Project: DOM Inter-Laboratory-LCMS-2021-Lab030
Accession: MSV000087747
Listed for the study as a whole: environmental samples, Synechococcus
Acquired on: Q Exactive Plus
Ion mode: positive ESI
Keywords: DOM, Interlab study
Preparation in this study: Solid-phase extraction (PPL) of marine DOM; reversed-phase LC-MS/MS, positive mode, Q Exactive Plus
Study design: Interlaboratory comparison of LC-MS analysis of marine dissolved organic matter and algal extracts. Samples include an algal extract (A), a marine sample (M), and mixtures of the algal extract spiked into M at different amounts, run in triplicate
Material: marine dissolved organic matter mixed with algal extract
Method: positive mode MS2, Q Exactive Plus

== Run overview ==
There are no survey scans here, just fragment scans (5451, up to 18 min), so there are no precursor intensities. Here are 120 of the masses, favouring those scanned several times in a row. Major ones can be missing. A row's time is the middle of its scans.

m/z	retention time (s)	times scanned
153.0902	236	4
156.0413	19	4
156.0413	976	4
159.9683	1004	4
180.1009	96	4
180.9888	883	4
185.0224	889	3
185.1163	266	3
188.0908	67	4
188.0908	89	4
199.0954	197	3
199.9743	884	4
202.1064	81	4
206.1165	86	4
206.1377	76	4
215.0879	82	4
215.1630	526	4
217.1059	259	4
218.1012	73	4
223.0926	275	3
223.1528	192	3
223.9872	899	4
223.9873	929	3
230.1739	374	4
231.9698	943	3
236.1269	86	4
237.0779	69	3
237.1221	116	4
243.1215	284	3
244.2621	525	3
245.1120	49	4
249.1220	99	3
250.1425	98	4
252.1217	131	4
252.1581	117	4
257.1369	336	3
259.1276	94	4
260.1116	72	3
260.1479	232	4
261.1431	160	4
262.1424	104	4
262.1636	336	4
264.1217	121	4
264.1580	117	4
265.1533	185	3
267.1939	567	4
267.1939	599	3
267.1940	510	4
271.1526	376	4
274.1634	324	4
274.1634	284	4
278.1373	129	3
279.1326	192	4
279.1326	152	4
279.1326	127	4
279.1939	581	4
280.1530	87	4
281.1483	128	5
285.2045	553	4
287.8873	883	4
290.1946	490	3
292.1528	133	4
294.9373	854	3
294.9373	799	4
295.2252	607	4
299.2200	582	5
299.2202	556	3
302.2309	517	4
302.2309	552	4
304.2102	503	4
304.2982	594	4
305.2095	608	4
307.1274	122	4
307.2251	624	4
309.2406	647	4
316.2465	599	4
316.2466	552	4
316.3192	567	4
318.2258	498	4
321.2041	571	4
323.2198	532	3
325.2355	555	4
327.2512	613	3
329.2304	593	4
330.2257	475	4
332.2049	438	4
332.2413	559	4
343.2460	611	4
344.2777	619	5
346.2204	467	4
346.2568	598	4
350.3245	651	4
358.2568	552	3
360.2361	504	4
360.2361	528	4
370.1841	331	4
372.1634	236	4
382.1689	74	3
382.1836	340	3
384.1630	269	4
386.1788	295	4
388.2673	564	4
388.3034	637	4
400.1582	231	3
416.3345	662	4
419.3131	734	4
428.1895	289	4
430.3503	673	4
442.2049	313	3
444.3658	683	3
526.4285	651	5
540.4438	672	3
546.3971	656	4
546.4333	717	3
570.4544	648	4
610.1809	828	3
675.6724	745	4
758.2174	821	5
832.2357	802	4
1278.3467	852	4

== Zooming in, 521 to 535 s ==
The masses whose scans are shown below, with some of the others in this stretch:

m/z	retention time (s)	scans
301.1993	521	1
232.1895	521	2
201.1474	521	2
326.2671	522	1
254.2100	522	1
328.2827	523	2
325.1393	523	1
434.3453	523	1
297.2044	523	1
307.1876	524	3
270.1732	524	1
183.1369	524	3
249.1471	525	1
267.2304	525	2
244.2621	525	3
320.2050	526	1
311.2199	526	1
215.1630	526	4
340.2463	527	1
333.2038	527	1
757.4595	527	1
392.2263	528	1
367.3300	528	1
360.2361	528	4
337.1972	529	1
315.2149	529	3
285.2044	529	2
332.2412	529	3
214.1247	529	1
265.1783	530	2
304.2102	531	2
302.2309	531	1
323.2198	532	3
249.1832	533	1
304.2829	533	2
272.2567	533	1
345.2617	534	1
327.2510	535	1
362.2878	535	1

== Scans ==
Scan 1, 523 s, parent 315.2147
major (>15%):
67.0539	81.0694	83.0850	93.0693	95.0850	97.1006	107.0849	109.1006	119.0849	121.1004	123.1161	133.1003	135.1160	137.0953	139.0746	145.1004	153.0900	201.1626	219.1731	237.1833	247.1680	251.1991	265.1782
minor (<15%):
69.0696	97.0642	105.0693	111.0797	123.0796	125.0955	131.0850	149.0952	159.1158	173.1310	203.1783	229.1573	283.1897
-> C17H31O5+; most likely C17H30O5 as [M+H]+. No structure assigned. Estimated probability 0.97.

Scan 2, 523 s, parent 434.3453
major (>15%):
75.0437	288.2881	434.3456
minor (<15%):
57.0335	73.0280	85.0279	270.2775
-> Composition C23H48NO6+; not identified further. Estimated probability 0.96.

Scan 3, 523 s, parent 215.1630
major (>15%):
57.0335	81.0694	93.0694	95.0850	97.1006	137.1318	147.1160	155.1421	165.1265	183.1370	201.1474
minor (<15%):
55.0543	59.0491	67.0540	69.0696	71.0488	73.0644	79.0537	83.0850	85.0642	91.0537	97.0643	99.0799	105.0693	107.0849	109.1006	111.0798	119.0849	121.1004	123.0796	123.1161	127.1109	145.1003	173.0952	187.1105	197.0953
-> C12H23O3+; most likely C12H22O3 as [M+H]+. No structure assigned. Estimated probability 0.97.

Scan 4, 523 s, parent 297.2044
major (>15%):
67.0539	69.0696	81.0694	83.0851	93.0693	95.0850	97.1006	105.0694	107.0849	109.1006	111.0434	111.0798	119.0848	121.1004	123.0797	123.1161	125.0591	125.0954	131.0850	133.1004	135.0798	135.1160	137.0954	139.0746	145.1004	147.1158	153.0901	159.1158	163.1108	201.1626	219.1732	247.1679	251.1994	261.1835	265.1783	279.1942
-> Composition C17H29O4+; not identified further. Estimated probability 0.96.

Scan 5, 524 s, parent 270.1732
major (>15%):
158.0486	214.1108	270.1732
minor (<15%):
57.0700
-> C12H24N5S+; most likely C12H23N5S as [M+H]+. No structure assigned. Estimated probability 0.99. Likely class: Triazines.
Possible structures for C12H23N5S [M+H]+ (probability):
CSc1nc(NC(C)(C)C)nc(NC(C)(C)C)n1: 0.45
not listed: 0.55

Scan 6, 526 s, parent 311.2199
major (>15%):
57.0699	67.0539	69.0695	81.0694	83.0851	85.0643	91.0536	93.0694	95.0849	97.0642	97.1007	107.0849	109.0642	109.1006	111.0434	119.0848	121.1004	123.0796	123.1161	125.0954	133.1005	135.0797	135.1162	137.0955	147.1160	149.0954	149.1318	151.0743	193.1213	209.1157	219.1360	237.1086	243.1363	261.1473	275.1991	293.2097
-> Composition C18H31O4+; not identified further. Estimated probability 1.00.

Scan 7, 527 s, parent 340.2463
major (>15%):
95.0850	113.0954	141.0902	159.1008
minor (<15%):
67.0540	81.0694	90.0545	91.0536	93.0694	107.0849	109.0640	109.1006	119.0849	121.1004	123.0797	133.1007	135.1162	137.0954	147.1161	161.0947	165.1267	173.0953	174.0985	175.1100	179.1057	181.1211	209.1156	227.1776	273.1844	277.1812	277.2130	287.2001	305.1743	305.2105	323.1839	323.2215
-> Composition C19H34NO4+; not identified further. Estimated probability 1.00.

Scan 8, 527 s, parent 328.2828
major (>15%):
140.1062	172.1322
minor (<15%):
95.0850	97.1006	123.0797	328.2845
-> Composition C19H38NO3+; not identified further. Estimated probability 1.00.

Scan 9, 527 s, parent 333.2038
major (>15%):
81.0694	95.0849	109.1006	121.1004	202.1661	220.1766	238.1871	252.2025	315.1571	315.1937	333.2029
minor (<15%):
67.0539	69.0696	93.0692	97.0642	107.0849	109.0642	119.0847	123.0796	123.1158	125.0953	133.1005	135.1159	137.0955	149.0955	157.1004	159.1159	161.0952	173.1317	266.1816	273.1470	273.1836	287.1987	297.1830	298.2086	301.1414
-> Ion formula probably C20H29O4+. Estimated probability 0.81.

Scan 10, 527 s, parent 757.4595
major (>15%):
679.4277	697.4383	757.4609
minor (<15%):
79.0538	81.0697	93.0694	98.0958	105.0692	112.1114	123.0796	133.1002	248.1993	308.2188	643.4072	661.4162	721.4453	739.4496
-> C42H65N2O10+; most likely C42H64N2O10 as [M+H]+. No structure assigned. Estimated probability 0.73.
Possible structures for C42H64N2O10 [M+H]+ (probability):
CNCCNCC1(O)C2OC(=O)C=C2C2C(CC3(O)C2(C)CCC2C3(O)CC3CC(C(C)C4CCCC4)CCC4C(O)CCC2(C=O)C34OC(C)=O)C1O (in silico): 0.05
CNCCNCC1(O)C2OC(=O)C=C2C2C(CC3(OC(C)=O)C2(C)CCC2C3(O)CC3CC(C(C)C4CCCC4)CCC4C(O)CCC2(C=O)C34O)C1O (in silico): 0.03
CNCCNCC1(O)C2OC(=O)C=C2C2C(CC3(O)C2(C)CCC2C3(O)CC3CC(C(C)C4CCCC4)CCC4C(OC(C)=O)CCC2(C=O)C34O)C1O (in silico): 0.03
not listed: 0.89

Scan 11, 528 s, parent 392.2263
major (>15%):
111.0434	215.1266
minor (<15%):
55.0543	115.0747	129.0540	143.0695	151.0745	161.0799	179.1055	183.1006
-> C18H34NO8+; most likely C18H30O8 as [M+NH4]+. No structure assigned. Estimated probability 0.97.
Possible structures for C18H30O8 [M+NH4]+ (probability):
COC(=O)CCCCC(=O)OCCCCOC(=O)CCCCC(=O)OC: 0.31
not listed: 0.69

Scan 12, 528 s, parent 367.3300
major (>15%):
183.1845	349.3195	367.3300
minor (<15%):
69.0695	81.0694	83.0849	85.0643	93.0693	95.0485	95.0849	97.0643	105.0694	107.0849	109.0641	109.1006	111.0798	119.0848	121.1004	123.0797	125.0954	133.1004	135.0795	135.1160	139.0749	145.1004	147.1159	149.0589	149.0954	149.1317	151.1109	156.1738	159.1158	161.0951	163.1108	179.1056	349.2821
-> Level 4: C22H43N2O2+.

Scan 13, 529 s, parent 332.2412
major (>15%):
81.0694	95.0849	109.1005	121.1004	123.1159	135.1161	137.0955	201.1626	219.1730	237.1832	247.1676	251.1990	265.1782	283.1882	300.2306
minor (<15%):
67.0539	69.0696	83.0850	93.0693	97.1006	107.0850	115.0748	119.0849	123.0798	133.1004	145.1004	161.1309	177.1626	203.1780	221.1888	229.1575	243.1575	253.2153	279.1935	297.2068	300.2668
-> Elutes with scan 1, and the two masses fit one molecule, C17H30O5, as [M+H]+ there and [M+NH4]+ here. The ion is then C17H34NO5+.

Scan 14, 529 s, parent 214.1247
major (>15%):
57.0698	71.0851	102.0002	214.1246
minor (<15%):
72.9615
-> [M+H]+ of C11H19NOS: Octhilinone, CCCCCCCCn1sccc1=O. Estimated probability 0.97.
Possible structures for C11H19NOS [M+H]+ (probability):
Octhilinone, CCCCCCCCn1sccc1=O: 0.97
not listed: 0.03

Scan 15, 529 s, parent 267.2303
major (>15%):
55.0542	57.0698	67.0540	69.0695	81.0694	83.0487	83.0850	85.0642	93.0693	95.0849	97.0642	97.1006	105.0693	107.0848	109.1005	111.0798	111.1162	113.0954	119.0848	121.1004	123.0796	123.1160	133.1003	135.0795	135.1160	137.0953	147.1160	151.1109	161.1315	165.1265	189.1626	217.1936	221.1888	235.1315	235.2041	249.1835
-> Composition C17H31O2+; not identified further. Estimated probability 1.00.

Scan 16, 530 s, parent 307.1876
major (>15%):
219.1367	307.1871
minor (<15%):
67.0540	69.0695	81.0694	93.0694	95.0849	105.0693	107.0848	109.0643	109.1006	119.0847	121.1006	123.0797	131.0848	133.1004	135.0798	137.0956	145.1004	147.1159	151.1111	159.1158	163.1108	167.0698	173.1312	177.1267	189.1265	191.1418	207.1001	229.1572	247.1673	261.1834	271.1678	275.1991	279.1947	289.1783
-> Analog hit: a known compound | CC(C(=O)O)=C1CCC2(C)CCC(=O)C(C)C2C1=O | [M+H]+ | delta +42.0470 | +C3H6. Likely C18H26O4, observed as [M+H]+. The formula is firmer than the structure.

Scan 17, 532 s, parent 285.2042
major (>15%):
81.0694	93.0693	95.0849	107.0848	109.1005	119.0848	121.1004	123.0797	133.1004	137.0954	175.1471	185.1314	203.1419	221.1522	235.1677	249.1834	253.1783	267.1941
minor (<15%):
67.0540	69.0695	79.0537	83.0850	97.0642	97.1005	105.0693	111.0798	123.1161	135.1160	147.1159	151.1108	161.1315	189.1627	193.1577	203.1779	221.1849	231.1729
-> C16H29O4+; most likely C16H28O4 as [M+H]+. No structure assigned. Estimated probability 0.82.
Possible structures for C16H28O4 [M+H]+ (probability):
dimethyl tetradec-2-enedioate, COC(=O)C=CCCCCCCCCCCC(=O)OC: 0.08
not listed: 0.92

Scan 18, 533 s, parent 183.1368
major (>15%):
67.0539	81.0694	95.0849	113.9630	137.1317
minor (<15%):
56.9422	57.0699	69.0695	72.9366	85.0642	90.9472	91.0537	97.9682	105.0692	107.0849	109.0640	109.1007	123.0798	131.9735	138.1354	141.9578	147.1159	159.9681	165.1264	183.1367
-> C11H19O2+; most likely C11H18O2 as [M+H]+. No structure assigned. Estimated probability 0.82.

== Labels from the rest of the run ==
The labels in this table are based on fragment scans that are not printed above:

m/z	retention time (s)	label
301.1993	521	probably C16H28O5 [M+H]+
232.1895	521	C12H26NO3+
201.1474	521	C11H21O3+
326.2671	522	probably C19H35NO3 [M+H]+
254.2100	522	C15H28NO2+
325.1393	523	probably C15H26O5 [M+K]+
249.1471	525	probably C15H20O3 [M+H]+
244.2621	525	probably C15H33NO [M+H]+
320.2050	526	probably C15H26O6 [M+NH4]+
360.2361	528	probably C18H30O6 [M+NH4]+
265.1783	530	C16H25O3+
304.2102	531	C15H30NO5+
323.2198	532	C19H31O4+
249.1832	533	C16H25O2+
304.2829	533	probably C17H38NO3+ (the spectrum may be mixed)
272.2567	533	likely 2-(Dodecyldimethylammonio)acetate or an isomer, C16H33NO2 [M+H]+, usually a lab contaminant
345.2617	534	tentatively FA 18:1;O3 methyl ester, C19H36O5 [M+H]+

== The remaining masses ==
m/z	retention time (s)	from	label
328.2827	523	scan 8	C19H38NO3+
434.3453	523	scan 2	C23H48NO6+
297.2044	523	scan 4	C17H29O4+
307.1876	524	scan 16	probably C18H26O4 [M+H]+
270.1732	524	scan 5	probably C12H23N5S [M+H]+
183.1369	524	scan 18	probably C11H18O2 [M+H]+
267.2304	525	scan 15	C17H31O2+
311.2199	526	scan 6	C18H31O4+
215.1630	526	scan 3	probably C12H22O3 [M+H]+
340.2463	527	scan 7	C19H34NO4+
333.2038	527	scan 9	tentatively C20H29O4+
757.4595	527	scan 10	probably C42H64N2O10 [M+H]+
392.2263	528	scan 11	probably C18H30O8 [M+NH4]+
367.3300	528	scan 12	C22H43N2O2+
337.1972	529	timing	probably [M+Na]+ of the molecule that gives 315.2149 (C17H30O5)
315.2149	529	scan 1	probably C17H30O5 [M+H]+
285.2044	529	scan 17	probably C16H28O4 [M+H]+
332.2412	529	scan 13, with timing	probably [M+NH4]+ of the molecule that gives 315.2149 (C17H30O5)
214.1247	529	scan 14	Octhilinone, C11H19NOS [M+H]+, usually a lab contaminant
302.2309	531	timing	probably [M+NH4]+ of the molecule that gives 285.2044 (C16H28O4)
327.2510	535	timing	probably [M+H-H2O]+ of the molecule that gives 345.2617 (tentatively FA 18:1;O3 methyl ester)
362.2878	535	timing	probably [M+NH4]+ of the molecule that gives 345.2617 (tentatively FA 18:1;O3 methyl ester)

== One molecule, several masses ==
- At 529 s, 3 masses probably come from one molecule, C17H30O5: 315.2149 [M+H]+, 337.1972 [M+Na]+ and 332.2412 [M+NH4]+.
- At 529 s, 2 masses probably come from one molecule, C16H28O4: 285.2044 [M+H]+ and 302.2309 [M+NH4]+.
- At 534 s, 3 masses probably come from one molecule, tentatively FA 18:1;O3 methyl ester (C19H36O5): 345.2617 [M+H]+, 362.2878 [M+NH4]+ and 327.2510 [M+H-H2O]+.